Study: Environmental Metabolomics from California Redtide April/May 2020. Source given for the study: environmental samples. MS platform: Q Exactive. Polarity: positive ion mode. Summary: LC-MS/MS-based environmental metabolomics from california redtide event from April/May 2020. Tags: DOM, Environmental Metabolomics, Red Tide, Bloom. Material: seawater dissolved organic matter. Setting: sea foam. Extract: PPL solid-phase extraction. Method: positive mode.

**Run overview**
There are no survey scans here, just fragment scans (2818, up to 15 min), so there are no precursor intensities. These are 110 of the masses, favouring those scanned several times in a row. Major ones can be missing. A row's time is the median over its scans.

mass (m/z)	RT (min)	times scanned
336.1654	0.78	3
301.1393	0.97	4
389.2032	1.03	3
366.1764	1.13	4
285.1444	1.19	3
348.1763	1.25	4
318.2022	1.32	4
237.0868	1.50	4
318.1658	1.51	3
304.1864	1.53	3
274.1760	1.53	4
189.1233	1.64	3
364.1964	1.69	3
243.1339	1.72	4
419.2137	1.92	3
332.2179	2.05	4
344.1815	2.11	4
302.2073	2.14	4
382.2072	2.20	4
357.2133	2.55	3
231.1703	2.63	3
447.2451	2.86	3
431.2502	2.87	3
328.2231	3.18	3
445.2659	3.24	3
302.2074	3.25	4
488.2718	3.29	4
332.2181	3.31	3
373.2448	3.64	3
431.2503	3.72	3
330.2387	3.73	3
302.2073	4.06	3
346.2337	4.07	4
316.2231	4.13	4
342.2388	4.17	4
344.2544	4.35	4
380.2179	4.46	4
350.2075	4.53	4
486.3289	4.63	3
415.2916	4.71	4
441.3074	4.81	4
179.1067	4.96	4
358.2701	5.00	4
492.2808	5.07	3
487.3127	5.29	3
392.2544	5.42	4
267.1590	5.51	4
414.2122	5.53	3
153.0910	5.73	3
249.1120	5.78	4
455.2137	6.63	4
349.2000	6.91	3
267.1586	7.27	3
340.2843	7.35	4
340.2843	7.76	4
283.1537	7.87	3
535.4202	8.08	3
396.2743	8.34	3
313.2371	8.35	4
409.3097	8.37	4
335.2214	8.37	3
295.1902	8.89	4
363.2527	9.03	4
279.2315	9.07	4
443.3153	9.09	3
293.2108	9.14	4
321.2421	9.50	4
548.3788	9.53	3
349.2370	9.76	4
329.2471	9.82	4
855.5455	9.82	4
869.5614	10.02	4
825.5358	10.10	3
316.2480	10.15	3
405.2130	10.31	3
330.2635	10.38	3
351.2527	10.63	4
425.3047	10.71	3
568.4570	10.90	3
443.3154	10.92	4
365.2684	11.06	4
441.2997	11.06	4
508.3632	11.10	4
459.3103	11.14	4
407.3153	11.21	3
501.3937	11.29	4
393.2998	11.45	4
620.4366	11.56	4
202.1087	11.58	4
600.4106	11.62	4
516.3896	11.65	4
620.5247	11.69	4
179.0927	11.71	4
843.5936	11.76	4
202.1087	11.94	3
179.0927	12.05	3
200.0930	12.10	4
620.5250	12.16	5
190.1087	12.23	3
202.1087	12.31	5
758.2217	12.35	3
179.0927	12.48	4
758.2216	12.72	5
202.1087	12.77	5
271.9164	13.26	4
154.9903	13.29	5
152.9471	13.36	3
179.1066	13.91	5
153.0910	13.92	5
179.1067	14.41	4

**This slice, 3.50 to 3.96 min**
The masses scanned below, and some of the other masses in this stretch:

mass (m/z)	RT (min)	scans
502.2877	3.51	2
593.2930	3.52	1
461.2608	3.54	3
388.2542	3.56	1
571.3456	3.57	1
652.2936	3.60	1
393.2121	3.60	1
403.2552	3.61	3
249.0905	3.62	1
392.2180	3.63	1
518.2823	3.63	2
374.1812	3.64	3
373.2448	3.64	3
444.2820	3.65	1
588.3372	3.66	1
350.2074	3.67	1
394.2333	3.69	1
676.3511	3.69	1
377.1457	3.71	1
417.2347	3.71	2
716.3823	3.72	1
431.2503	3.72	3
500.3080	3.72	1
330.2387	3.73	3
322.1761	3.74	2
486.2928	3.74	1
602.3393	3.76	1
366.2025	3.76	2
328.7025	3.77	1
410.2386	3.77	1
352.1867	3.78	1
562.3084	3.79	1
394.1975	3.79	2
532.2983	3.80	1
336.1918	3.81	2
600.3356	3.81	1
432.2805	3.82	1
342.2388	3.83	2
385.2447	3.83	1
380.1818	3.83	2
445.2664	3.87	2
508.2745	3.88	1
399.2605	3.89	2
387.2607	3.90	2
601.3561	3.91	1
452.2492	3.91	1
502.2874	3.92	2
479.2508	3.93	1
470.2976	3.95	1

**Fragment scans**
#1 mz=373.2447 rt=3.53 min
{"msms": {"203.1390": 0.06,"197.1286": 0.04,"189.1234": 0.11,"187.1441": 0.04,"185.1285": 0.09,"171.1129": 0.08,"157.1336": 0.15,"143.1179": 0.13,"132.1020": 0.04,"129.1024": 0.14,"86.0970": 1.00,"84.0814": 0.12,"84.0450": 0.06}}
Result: C17H33N4O5+; most likely C17H32N4O5 as [M+H]+. No structure assigned. Estimated probability 0.93.
Peak assignments:
  m/z 203.1390 C9H19N2O3+
  m/z 197.1286 C10H17N2O2+
  m/z 189.1234 C8H17N2O3+
  m/z 187.1441 C9H19N2O2+
  m/z 185.1285 C9H17N2O2+
  m/z 171.1129 C8H15N2O2+
  m/z 157.1336 C8H17N2O+
  m/z 143.1179 C7H15N2O+
  m/z 132.1020 C6H14NO2+
  m/z 129.1024 C6H13N2O+
  m/z 86.0970 C5H12N+
  m/z 84.0814 C5H10N+
  m/z 84.0450 C4H6NO+

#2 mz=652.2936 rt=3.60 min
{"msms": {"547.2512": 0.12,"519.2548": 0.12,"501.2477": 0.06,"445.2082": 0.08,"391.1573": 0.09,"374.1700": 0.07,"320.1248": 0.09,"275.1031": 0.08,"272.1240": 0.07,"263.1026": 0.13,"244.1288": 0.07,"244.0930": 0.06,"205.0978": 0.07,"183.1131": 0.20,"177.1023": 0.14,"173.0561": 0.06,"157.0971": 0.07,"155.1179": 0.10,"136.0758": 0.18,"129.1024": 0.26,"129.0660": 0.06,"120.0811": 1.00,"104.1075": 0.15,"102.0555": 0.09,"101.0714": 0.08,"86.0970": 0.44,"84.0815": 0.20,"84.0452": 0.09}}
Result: Small ions: 173.0561 C6H9N2O4+, 157.0971 C7H13N2O2+, 155.1179 C8H15N2O+, 136.0758 C8H10NO+, 129.1024 C6H13N2O+, 129.0660 C5H9N2O2+, 120.0811 C8H10N+, 104.1075 C5H14NO+, 102.0555 C4H8NO2+, 101.0714 C4H9N2O+, 86.0970 C5H12N+. Commonly read as 136.0758 (tyrosine immonium), 120.0811 (phenylalanine immonium), 104.1075 (choline), though other structures fit.

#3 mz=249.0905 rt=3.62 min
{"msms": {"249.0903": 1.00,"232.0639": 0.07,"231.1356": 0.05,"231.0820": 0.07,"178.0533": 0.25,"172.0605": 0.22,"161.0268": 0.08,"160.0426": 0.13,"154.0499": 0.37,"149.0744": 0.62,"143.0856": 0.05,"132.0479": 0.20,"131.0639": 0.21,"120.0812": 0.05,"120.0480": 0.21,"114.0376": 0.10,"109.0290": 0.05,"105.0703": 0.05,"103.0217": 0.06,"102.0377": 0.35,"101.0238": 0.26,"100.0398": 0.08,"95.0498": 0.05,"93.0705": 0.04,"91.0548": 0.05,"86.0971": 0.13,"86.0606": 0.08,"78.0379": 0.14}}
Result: The ion is C9H17N2O4S+. Estimated probability 0.92.
Peak assignments:
  m/z 249.0903 C9H17N2O4S+ (precursor)
  m/z 232.0639 C9H14NO4S+ (NH3 lost)
  m/z 178.0533 C6H12NO3S+ (C3H5NO lost)
  m/z 172.0605 C7H10NO4+ (C2H7NS lost)
  m/z 161.0268 C6H9O3S+ (C3H8N2O lost)
  m/z 160.0426 C6H10NO2S+ (C3H7NO2 lost)
  m/z 154.0499 C7H8NO3+
  m/z 149.0744 C5H13N2OS+
  m/z 132.0479 C5H10NOS+
  m/z 131.0639 C5H11N2S+
  m/z 120.0812 C8H10N+
  m/z 120.0480 C4H10NOS+
  m/z 114.0376 C5H8NS+
  m/z 109.0290 C6H5O2+
  m/z 105.0703 C8H9+
  m/z 103.0217 C4H7OS+
  m/z 102.0377 C4H8NS+
  m/z 101.0238 C4H5O3+
  m/z 100.0398 C4H6NO2+
  m/z 95.0498 C6H7O+
  m/z 93.0705 C7H9+
  m/z 91.0548 C7H7+
  m/z 86.0971 C5H12N+
  m/z 86.0606 C4H8NO+
  m/z 78.0379 C2H8NS+

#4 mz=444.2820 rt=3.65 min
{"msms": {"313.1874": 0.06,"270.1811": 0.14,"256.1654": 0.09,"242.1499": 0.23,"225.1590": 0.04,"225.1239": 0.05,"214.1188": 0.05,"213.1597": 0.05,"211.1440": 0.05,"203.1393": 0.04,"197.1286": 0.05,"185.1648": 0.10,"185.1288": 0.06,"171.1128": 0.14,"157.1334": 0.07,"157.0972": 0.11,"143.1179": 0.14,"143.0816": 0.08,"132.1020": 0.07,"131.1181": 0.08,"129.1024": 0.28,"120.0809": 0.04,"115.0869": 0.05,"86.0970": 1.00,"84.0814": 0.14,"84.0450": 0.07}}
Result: C20H38N5O6+; most likely C20H37N5O6 as [M+H]+. No structure assigned. Estimated probability 0.91.
Peak assignments:
  m/z 313.1874 C14H25N4O4+
  m/z 270.1811 C13H24N3O3+
  m/z 256.1654 C12H22N3O3+
  m/z 242.1499 C11H20N3O3+
  m/z 225.1239 C11H17N2O3+
  m/z 214.1188 C9H16N3O3+
  m/z 213.1597 C11H21N2O2+
  m/z 211.1440 C11H19N2O2+
  m/z 203.1393 C9H19N2O3+
  m/z 197.1286 C10H17N2O2+
  m/z 185.1648 C10H21N2O+
  m/z 185.1288 C9H17N2O2+
  m/z 171.1128 C8H15N2O2+
  m/z 157.1334 C8H17N2O+
  m/z 157.0972 C7H13N2O2+
  m/z 143.1179 C7H15N2O+
  m/z 143.0816 C6H11N2O2+
  m/z 132.1020 C6H14NO2+
  m/z 131.1181 C6H15N2O+
  m/z 129.1024 C6H13N2O+
  m/z 120.0809 C8H10N+
  m/z 115.0869 C5H11N2O+
  m/z 86.0970 C5H12N+
  m/z 84.0814 C5H10N+
  m/z 84.0450 C4H6NO+

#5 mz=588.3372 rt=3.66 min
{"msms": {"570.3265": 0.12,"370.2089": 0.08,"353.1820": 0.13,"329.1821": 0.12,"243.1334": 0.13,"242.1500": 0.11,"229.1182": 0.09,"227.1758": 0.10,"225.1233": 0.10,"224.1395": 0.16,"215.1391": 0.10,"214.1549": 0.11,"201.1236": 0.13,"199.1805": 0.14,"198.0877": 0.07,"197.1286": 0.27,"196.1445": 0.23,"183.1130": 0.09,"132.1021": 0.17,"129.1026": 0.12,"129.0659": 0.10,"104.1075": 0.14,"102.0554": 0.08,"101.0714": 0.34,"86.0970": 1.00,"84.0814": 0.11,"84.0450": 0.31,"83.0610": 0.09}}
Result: Mass differences fit H2O to 570.3265. Small ions: 132.1021 C6H14NO2+, 129.1026 C6H13N2O+, 129.0659 C5H9N2O2+, 104.1075 C5H14NO+, 102.0554 C4H8NO2+, 101.0714 C4H9N2O+, 86.0970 C5H12N+, 84.0814 C5H10N+, 84.0450 C4H6NO+, 83.0610 C4H7N2+. Commonly read as 86.0970 (leucine or isoleucine immonium), 84.0450 (glutamate or glutamine fragment), though other structures fit.

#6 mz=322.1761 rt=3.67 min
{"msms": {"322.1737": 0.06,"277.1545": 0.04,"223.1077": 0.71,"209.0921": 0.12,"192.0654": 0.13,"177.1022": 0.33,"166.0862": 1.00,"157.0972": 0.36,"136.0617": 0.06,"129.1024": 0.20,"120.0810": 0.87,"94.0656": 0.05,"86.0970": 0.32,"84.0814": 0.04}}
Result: Likely Val-Gly-Phe, CC(C)C(N)C(=O)NCC(=O)NC(Cc1ccccc1)C(=O)O or a close isomer (C16H23N3O4, [M+H]+). Estimated probability 0.74. Likely class: Polypeptides.
Peak assignments:
  m/z 322.1737 C16H24N3O4+ (precursor)
  m/z 277.1545 C15H21N2O3+ (CH3NO lost)
  m/z 223.1077 C11H15N2O3+ (C5H9NO lost)
  m/z 209.0921 C10H13N2O3+
  m/z 192.0654 C10H10NO3+
  m/z 177.1022 C10H13N2O+
  m/z 166.0862 C9H12NO2+
  m/z 157.0972 C7H13N2O2+
  m/z 129.1024 C6H13N2O+
  m/z 120.0810 C8H10N+
  m/z 94.0656 C6H8N+
  m/z 86.0970 C5H12N+
  m/z 84.0814 C5H10N+

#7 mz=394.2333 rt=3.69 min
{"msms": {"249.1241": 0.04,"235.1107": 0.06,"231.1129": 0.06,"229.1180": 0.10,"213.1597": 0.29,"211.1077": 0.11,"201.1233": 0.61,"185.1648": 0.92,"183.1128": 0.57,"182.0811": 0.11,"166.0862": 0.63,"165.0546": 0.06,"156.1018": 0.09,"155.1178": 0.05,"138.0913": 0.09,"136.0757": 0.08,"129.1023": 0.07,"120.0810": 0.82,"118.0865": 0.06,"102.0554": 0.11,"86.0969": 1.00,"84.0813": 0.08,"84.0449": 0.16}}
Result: Tentatively Val-Leu-Tyr, CC(C)CC(NC(=O)C(N)C(C)C)C(=O)NC(Cc1ccc(O)cc1)C(=O)O or a related isomer (C20H31N3O5, [M+H]+). Estimated probability 0.51. Likely class: Polypeptides.
Peak assignments:
  m/z 249.1241 C13H17N2O3+
  m/z 231.1129 C13H15N2O2+
  m/z 229.1180 C10H17N2O4+
  m/z 213.1597 C11H21N2O2+
  m/z 211.1077 C10H15N2O3+
  m/z 201.1233 C9H17N2O3+
  m/z 185.1648 C10H21N2O+
  m/z 183.1128 C9H15N2O2+
  m/z 182.0811 C9H12NO3+
  m/z 166.0862 C9H12NO2+
  m/z 165.0546 C9H9O3+
  m/z 156.1018 C8H14NO2+
  m/z 155.1178 C8H15N2O+
  m/z 138.0913 C8H12NO+
  m/z 136.0757 C8H10NO+
  m/z 129.1023 C6H13N2O+
  m/z 120.0810 C8H10N+
  m/z 118.0865 C5H12NO2+
  m/z 102.0554 C4H8NO2+
  m/z 86.0969 C5H12N+
  m/z 84.0813 C5H10N+
  m/z 84.0449 C4H6NO+

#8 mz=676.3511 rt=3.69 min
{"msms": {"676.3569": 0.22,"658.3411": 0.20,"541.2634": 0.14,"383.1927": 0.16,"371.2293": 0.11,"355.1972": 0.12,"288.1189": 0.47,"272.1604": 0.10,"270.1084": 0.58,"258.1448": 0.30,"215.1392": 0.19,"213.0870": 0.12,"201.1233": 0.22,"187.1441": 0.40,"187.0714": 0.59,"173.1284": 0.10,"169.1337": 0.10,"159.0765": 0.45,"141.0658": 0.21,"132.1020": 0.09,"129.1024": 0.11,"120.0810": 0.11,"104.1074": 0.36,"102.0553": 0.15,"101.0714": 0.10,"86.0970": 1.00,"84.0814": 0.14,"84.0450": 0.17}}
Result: C28H50N7O12+; most likely C28H49N7O12 as [M+H]+. No structure assigned. Estimated probability 0.99.
Peak assignments:
  m/z 676.3569 C28H50N7O12+ (precursor)
  m/z 658.3411 C28H48N7O11+ (H2O lost)
  m/z 288.1189 C11H18N3O6+
  m/z 272.1604 C12H22N3O4+
  m/z 270.1084 C11H16N3O5+
  m/z 258.1448 C11H20N3O4+
  m/z 215.1392 C10H19N2O3+
  m/z 213.0870 C9H13N2O4+
  m/z 201.1233 C9H17N2O3+
  m/z 187.1441 C9H19N2O2+
  m/z 187.0714 C7H11N2O4+
  m/z 173.1284 C8H17N2O2+
  m/z 169.1337 C9H17N2O+
  m/z 159.0765 C6H11N2O3+
  m/z 141.0658 C6H9N2O2+
  m/z 132.1020 C6H14NO2+
  m/z 129.1024 C6H13N2O+
  m/z 120.0810 C8H10N+
  m/z 104.1074 C5H14NO+
  m/z 102.0553 C4H8NO2+
  m/z 101.0714 C4H9N2O+
  m/z 86.0970 C5H12N+
  m/z 84.0814 C5H10N+
  m/z 84.0450 C4H6NO+

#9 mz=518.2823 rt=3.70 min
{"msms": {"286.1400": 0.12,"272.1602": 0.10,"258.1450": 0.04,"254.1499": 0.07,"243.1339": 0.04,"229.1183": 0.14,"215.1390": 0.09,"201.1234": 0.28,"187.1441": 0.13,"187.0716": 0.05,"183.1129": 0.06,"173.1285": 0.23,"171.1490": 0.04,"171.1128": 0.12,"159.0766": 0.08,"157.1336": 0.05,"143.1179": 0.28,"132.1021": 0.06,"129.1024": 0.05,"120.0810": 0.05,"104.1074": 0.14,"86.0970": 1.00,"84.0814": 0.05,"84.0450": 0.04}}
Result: C22H40N5O9+; most likely C22H39N5O9 as [M+H]+. No structure assigned. Estimated probability 0.95.
Peak assignments:
  m/z 286.1400 C12H20N3O5+
  m/z 272.1602 C12H22N3O4+
  m/z 258.1450 C11H20N3O4+
  m/z 254.1499 C12H20N3O3+
  m/z 243.1339 C11H19N2O4+
  m/z 229.1183 C10H17N2O4+
  m/z 215.1390 C10H19N2O3+
  m/z 201.1234 C9H17N2O3+
  m/z 187.1441 C9H19N2O2+
  m/z 187.0716 C7H11N2O4+
  m/z 183.1129 C9H15N2O2+
  m/z 173.1285 C8H17N2O2+
  m/z 171.1490 C9H19N2O+
  m/z 171.1128 C8H15N2O2+
  m/z 159.0766 C6H11N2O3+
  m/z 157.1336 C8H17N2O+
  m/z 143.1179 C7H15N2O+
  m/z 132.1021 C6H14NO2+
  m/z 129.1024 C6H13N2O+
  m/z 120.0810 C8H10N+
  m/z 104.1074 C5H14NO+
  m/z 86.0970 C5H12N+
  m/z 84.0814 C5H10N+
  m/z 84.0450 C4H6NO+

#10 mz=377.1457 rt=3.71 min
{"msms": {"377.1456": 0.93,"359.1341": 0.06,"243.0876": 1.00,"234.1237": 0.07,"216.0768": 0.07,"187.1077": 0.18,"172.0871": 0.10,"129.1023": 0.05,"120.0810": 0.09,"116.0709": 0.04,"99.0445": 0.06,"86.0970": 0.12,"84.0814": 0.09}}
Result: Formula C17H20N4O6, ion [M+H]+. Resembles Riboflavin (Cc1cc2nc3c(=O)[nH]c(=O)nc-3n(CC(O)C(O)C(O)CO)c2cc1C) but not peak for peak; possibly an isomer.
Peak assignments:
  m/z 377.1456 C17H21N4O6+ (precursor)
  m/z 216.0768 C11H10N3O2+
  m/z 172.0871 C10H10N3+
  m/z 99.0445 C5H7O2+

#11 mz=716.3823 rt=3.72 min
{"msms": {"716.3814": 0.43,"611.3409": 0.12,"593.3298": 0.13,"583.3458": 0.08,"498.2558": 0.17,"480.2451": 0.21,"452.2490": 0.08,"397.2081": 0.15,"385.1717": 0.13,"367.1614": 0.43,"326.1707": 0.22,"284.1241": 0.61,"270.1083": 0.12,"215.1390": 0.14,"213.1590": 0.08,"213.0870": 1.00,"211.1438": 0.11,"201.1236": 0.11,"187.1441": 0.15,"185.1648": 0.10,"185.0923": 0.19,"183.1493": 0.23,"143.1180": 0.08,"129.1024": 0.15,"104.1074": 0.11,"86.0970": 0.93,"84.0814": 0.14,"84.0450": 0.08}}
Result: Small ions: 143.1180 C7H15N2O+, 129.1024 C6H13N2O+, 104.1074 C5H14NO+, 86.0970 C5H12N+, 84.0814 C5H10N+, 84.0450 C4H6NO+. Commonly read as 86.0970 (leucine or isoleucine immonium), though other structures fit. Candidate ion formulas, none certain: C31H54N7O12+ 0.09.

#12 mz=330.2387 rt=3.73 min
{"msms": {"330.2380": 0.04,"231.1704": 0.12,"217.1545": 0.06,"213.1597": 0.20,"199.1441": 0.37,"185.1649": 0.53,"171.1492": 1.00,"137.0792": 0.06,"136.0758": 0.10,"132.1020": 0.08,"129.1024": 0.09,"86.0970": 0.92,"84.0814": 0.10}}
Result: C16H32N3O4+; most likely C16H31N3O4 as [M+H]+. No structure assigned. Estimated probability 0.97.
Possible structures for C16H31N3O4 [M+H]+ (probability):
  Leu-Val-Val, CC(C)CC(N)C(=O)NC(C(=O)NC(C(=O)O)C(C)C)C(C)C (0.08)
  Ile-Val-Val, CCC(C)C(N)C(=O)NC(C(=O)NC(C(=O)O)C(C)C)C(C)C (0.04)
  none of these (0.88)
Peak assignments:
  m/z 330.2380 C16H32N3O4+ (precursor)
  m/z 231.1704 C11H23N2O3+ (C5H9NO lost)
  m/z 217.1545 C10H21N2O3+
  m/z 213.1597 C11H21N2O2+
  m/z 199.1441 C10H19N2O2+
  m/z 185.1649 C10H21N2O+
  m/z 171.1492 C9H19N2O+
  m/z 136.0758 C8H10NO+
  m/z 132.1020 C6H14NO2+
  m/z 129.1024 C6H13N2O+
  m/z 86.0970 C5H12N+
  m/z 84.0814 C5H10N+

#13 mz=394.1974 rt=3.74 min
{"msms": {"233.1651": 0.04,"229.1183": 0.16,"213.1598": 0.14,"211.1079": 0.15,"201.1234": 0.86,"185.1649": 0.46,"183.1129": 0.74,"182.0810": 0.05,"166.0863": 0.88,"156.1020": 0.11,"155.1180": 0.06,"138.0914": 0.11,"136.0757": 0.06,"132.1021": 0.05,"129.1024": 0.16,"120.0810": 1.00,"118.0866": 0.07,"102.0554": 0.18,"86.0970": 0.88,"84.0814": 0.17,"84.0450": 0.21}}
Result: Formula C19H27N3O6, ion [M+H]+. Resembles Glu-Val-Phe (C(C)(C)C(NC(=O)C(N)CCC(=O)O)C(=O)NC(Cc1ccccc1)C(=O)O) but not peak for peak; possibly an isomer.
Peak assignments:
  m/z 229.1183 C10H17N2O4+
  m/z 211.1079 C10H15N2O3+
  m/z 201.1234 C9H17N2O3+
  m/z 185.1649 C10H21N2O+
  m/z 183.1129 C9H15N2O2+
  m/z 166.0863 C9H12NO2+
  m/z 156.1020 C8H14NO2+
  m/z 155.1180 C8H15N2O+
  m/z 138.0914 C8H12NO+
  m/z 136.0757 C8H10NO+
  m/z 129.1024 C6H13N2O+
  m/z 120.0810 C8H10N+
  m/z 102.0554 C4H8NO2+
  m/z 86.0970 C5H12N+
  m/z 84.0814 C5H10N+
  m/z 84.0450 C4H6NO+

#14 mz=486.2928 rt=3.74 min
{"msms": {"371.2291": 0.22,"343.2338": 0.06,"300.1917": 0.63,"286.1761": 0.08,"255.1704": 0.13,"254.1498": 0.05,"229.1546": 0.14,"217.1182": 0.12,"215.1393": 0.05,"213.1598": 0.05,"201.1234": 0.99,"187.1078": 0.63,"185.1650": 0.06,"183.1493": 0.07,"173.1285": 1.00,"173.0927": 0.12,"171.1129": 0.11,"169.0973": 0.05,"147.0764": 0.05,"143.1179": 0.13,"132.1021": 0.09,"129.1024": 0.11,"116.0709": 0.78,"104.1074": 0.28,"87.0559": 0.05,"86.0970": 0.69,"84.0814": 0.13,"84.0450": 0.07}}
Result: Tentative composition C22H40N5O7+. This scan alone may not settle the call. Estimated probability 0.70.
Peak assignments:
  m/z 371.2291 C17H31N4O5+
  m/z 343.2338 C16H31N4O4+
  m/z 300.1917 C14H26N3O4+
  m/z 286.1761 C13H24N3O4+
  m/z 255.1704 C13H23N2O3+
  m/z 254.1498 C12H20N3O3+
  m/z 229.1546 C11H21N2O3+
  m/z 217.1182 C9H17N2O4+
  m/z 215.1393 C10H19N2O3+
  m/z 213.1598 C11H21N2O2+
  m/z 201.1234 C9H17N2O3+
  m/z 187.1078 C8H15N2O3+
  m/z 185.1650 C10H21N2O+
  m/z 183.1493 C10H19N2O+
  m/z 173.1285 C8H17N2O2+
  m/z 173.0927 C7H13N2O3+
  m/z 171.1129 C8H15N2O2+
  m/z 169.0973 C8H13N2O2+
  m/z 147.0764 C5H11N2O3+
  m/z 143.1179 C7H15N2O+
  m/z 132.1021 C6H14NO2+
  m/z 129.1024 C6H13N2O+
  m/z 116.0709 C5H10NO2+
  m/z 104.1074 C5H14NO+
  m/z 87.0559 C3H7N2O+
  m/z 86.0970 C5H12N+
  m/z 84.0814 C5H10N+
  m/z 84.0450 C4H6NO+

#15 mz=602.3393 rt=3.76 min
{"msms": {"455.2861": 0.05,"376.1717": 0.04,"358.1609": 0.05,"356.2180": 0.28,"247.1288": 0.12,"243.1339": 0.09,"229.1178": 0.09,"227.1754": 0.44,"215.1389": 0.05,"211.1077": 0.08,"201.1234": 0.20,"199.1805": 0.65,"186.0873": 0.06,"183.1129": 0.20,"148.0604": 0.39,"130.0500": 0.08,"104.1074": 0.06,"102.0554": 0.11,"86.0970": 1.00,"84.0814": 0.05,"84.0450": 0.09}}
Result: C27H48N5O10+; most likely C27H47N5O10 as [M+H]+. No structure assigned. Estimated probability 1.00.
Peak assignments:
  m/z 376.1717 C15H26N3O8+
  m/z 358.1609 C15H24N3O7+
  m/z 356.2180 C17H30N3O5+
  m/z 247.1288 C10H19N2O5+
  m/z 243.1339 C11H19N2O4+
  m/z 229.1178 C10H17N2O4+
  m/z 227.1754 C12H23N2O2+
  m/z 215.1389 C10H19N2O3+
  m/z 211.1077 C10H15N2O3+
  m/z 201.1234 C9H17N2O3+
  m/z 199.1805 C11H23N2O+
  m/z 186.0873 C7H12N3O3+
  m/z 183.1129 C9H15N2O2+
  m/z 148.0604 C5H10NO4+
  m/z 130.0500 C5H8NO3+
  m/z 104.1074 C5H14NO+
  m/z 102.0554 C4H8NO2+
  m/z 86.0970 C5H12N+
  m/z 84.0814 C5H10N+
  m/z 84.0450 C4H6NO+

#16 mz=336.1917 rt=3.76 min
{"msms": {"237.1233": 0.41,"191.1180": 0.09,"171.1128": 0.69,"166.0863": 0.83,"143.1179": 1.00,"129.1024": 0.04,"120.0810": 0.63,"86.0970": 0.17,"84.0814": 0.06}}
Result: C17H26N3O4+; most likely C17H25N3O4 as [M+H]+. No structure assigned. Estimated probability 0.99.
Possible structures for C17H25N3O4 [M+H]+ (probability):
  Gly-Leu-Phe, CC(C)CC(NC(=O)CN)C(=O)NC(Cc1ccccc1)C(=O)O (0.20)
  Leu-Gly-Phe, CC(C)CC(N)C(=O)NCC(=O)NC(Cc1ccccc1)C(=O)O (0.05)
  Val-Ala-Phe, CC(NC(=O)C(N)C(C)C)C(=O)NC(Cc1ccccc1)C(=O)O (0.04)
  none of these (0.71)
Peak assignments:
  m/z 237.1233 C12H17N2O3+ (C5H9NO lost)
  m/z 191.1180 C11H15N2O+
  m/z 171.1128 C8H15N2O2+
  m/z 166.0863 C9H12NO2+
  m/z 143.1179 C7H15N2O+
  m/z 129.1024 C6H13N2O+
  m/z 120.0810 C8H10N+
  m/z 86.0970 C5H12N+
  m/z 84.0814 C5H10N+

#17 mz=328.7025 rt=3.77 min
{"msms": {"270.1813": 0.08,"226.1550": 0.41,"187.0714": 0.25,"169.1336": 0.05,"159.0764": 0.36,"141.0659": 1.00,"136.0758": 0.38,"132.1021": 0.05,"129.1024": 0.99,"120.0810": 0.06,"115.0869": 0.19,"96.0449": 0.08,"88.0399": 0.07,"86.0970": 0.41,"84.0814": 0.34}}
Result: Small ions: 120.0810 C8H10N+, 115.0869 C5H11N2O+, 96.0449 C5H6NO+, 88.0399 C3H6NO2+, 86.0970 C5H12N+, 84.0814 C5H10N+. Commonly read as 86.0970 (leucine or isoleucine immonium), 84.0814 (lysine or pipecolate immonium), though other structures fit.

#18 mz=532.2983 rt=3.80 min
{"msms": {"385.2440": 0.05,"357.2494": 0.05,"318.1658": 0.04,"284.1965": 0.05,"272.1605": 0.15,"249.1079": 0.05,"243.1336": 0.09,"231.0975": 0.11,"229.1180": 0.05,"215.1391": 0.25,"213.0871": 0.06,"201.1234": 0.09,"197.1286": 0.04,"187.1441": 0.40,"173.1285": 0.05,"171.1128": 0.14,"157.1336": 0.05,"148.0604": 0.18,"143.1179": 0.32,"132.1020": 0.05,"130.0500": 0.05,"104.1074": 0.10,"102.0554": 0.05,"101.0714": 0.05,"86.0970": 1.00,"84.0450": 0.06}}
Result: C23H42N5O9+; most likely C23H41N5O9 as [M+H]+. No structure assigned. Estimated probability 0.99.
Peak assignments:
  m/z 357.2494 C17H33N4O4+
  m/z 318.1658 C13H24N3O6+
  m/z 284.1965 C14H26N3O3+
  m/z 272.1605 C12H22N3O4+
  m/z 249.1079 C9H17N2O6+
  m/z 243.1336 C11H19N2O4+
  m/z 231.0975 C9H15N2O5+
  m/z 229.1180 C10H17N2O4+
  m/z 215.1391 C10H19N2O3+
  m/z 213.0871 C9H13N2O4+
  m/z 201.1234 C9H17N2O3+
  m/z 197.1286 C10H17N2O2+
  m/z 187.1441 C9H19N2O2+
  m/z 173.1285 C8H17N2O2+
  m/z 171.1128 C8H15N2O2+
  m/z 157.1336 C8H17N2O+
  m/z 148.0604 C5H10NO4+
  m/z 143.1179 C7H15N2O+
  m/z 132.1020 C6H14NO2+
  m/z 130.0500 C5H8NO3+
  m/z 104.1074 C5H14NO+
  m/z 102.0554 C4H8NO2+
  m/z 101.0714 C4H9N2O+
  m/z 86.0970 C5H12N+
  m/z 84.0450 C4H6NO+

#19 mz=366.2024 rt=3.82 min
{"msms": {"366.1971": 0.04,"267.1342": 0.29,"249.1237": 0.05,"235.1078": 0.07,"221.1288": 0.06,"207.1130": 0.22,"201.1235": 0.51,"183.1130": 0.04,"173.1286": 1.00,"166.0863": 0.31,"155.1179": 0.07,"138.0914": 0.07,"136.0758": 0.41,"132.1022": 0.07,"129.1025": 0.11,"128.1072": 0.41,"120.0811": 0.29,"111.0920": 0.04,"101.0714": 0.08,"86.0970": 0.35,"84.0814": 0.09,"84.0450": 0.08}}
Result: C18H28N3O5+; most likely C18H27N3O5 as [M+H]+. No structure assigned. Estimated probability 0.99.
Possible structures for C18H27N3O5 [M+H]+ (probability):
  Val-Thr-Phe, CC(C)C(N)C(=O)NC(C(=O)NC(Cc1ccccc1)C(=O)O)C(C)O (0.44)
  none of these (0.56)
Peak assignments:
  m/z 267.1342 C13H19N2O4+ (C5H9NO lost)
  m/z 249.1237 C13H17N2O3+
  m/z 235.1078 C12H15N2O3+
  m/z 221.1288 C12H17N2O2+
  m/z 207.1130 C11H15N2O2+
  m/z 201.1235 C9H17N2O3+
  m/z 183.1130 C9H15N2O2+
  m/z 173.1286 C8H17N2O2+
  m/z 166.0863 C9H12NO2+
  m/z 155.1179 C8H15N2O+
  m/z 138.0914 C8H12NO+
  m/z 136.0758 C8H10NO+
  m/z 132.1022 C6H14NO2+
  m/z 129.1025 C6H13N2O+
  m/z 128.1072 C7H14NO+
  m/z 120.0811 C8H10N+
  m/z 111.0920 C6H11N2+
  m/z 101.0714 C4H9N2O+
  m/z 86.0970 C5H12N+
  m/z 84.0814 C5H10N+
  m/z 84.0450 C4H6NO+

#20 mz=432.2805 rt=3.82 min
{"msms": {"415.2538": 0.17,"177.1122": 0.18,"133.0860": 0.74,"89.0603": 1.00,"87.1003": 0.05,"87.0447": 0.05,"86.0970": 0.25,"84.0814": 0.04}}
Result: The ion is C18H42NO10+. Estimated probability 1.00.
Peak assignments:
  m/z 415.2538 C18H39O10+ (NH3 lost)
  m/z 177.1122 C8H17O4+
  m/z 89.0603 C4H9O2+
  m/z 87.0447 C4H7O2+

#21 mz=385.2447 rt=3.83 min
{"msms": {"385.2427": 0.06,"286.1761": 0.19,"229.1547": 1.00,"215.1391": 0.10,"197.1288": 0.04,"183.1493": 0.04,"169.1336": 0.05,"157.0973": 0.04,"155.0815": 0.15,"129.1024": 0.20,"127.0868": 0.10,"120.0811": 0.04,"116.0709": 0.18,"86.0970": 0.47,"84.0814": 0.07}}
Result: C18H33N4O5+; most likely C18H32N4O5 as [M+H]+. No structure assigned. Estimated probability 0.97.
Possible structures for C18H32N4O5 [M+H]+ (probability):
  CCC(C)C(NC(=O)C1CCCN1C(=O)CNC(=O)C(N)C(C)C)C(=O)O (in silico) (0.07)
  CC(C)CC(NC(=O)C1CCCN1C(=O)CNC(=O)C(N)C(C)C)C(=O)O (in silico) (0.04)
  none of these (0.89)
Peak assignments:
  m/z 385.2427 C18H33N4O5+ (precursor)
  m/z 286.1761 C13H24N3O4+ (C5H9NO lost)
  m/z 229.1547 C11H21N2O3+
  m/z 215.1391 C10H19N2O3+
  m/z 197.1288 C10H17N2O2+
  m/z 183.1493 C10H19N2O+
  m/z 169.1336 C9H17N2O+
  m/z 157.0973 C7H13N2O2+
  m/z 155.0815 C7H11N2O2+
  m/z 129.1024 C6H13N2O+
  m/z 127.0868 C6H11N2O+
  m/z 120.0811 C8H10N+
  m/z 116.0709 C5H10NO2+
  m/z 86.0970 C5H12N+
  m/z 84.0814 C5H10N+

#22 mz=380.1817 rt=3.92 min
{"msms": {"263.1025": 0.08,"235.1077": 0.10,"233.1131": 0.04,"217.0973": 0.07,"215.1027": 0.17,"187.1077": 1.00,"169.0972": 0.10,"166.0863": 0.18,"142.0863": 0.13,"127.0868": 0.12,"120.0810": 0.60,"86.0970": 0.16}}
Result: Likely Asp-Val-Phe, CC(C)C(NC(=O)C(N)CC(=O)O)C(=O)NC(Cc1ccccc1)C(=O)O or a close isomer (C18H25N3O6, [M+H]+). Estimated probability 0.71.
Peak assignments:
  m/z 263.1025 C13H15N2O4+
  m/z 235.1077 C12H15N2O3+
  m/z 233.1131 C9H17N2O5+
  m/z 217.0973 C12H13N2O2+
  m/z 215.1027 C9H15N2O4+
  m/z 187.1077 C8H15N2O3+
  m/z 169.0972 C8H13N2O2+
  m/z 166.0863 C9H12NO2+
  m/z 142.0863 C7H12NO2+
  m/z 127.0868 C6H11N2O+
  m/z 120.0810 C8H10N+
  m/z 86.0970 C5H12N+

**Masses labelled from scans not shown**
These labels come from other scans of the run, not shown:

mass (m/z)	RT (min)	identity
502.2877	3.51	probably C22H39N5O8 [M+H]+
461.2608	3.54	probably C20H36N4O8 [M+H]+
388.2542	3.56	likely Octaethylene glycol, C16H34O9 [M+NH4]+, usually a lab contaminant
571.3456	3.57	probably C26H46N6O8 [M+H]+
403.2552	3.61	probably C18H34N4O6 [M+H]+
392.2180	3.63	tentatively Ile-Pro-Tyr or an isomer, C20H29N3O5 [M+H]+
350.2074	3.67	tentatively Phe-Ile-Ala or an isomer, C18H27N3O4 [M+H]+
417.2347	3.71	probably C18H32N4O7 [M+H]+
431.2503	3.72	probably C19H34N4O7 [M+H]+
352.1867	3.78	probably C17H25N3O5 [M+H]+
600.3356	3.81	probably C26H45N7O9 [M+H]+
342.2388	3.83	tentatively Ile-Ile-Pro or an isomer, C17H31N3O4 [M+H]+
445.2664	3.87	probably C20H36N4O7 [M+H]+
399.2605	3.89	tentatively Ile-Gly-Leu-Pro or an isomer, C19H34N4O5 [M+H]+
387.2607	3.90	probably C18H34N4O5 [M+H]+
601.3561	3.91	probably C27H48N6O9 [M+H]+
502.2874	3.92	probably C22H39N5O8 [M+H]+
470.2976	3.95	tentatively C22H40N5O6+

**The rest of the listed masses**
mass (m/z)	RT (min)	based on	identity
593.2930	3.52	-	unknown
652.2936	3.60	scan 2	unknown
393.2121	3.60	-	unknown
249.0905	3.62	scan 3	C9H17N2O4S+
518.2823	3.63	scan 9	probably C22H39N5O9 [M+H]+
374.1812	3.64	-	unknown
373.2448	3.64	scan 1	probably C17H32N4O5 [M+H]+
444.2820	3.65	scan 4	probably C20H37N5O6 [M+H]+
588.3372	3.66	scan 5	unknown
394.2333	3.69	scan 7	tentatively Val-Leu-Tyr or an isomer, C20H31N3O5 [M+H]+
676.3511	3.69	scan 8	probably C28H49N7O12 [M+H]+
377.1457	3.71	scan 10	tentatively Riboflavin or an isomer, C17H20N4O6 [M+H]+
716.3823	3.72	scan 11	unknown
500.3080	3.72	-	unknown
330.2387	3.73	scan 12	probably C16H31N3O4 [M+H]+
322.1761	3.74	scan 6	likely Val-Gly-Phe or an isomer, C16H23N3O4 [M+H]+
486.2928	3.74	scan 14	tentatively C22H40N5O7+
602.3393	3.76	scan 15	probably C27H47N5O10 [M+H]+
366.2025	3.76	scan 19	probably C18H27N3O5 [M+H]+
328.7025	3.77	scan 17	unknown
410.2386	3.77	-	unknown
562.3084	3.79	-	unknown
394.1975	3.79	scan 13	tentatively Glu-Val-Phe or an isomer, C19H27N3O6 [M+H]+
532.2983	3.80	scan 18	probably C23H41N5O9 [M+H]+
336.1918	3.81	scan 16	probably C17H25N3O4 [M+H]+
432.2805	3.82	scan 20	C18H42NO10+
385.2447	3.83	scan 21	probably C18H32N4O5 [M+H]+
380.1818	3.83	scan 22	likely Asp-Val-Phe or an isomer, C18H25N3O6 [M+H]+
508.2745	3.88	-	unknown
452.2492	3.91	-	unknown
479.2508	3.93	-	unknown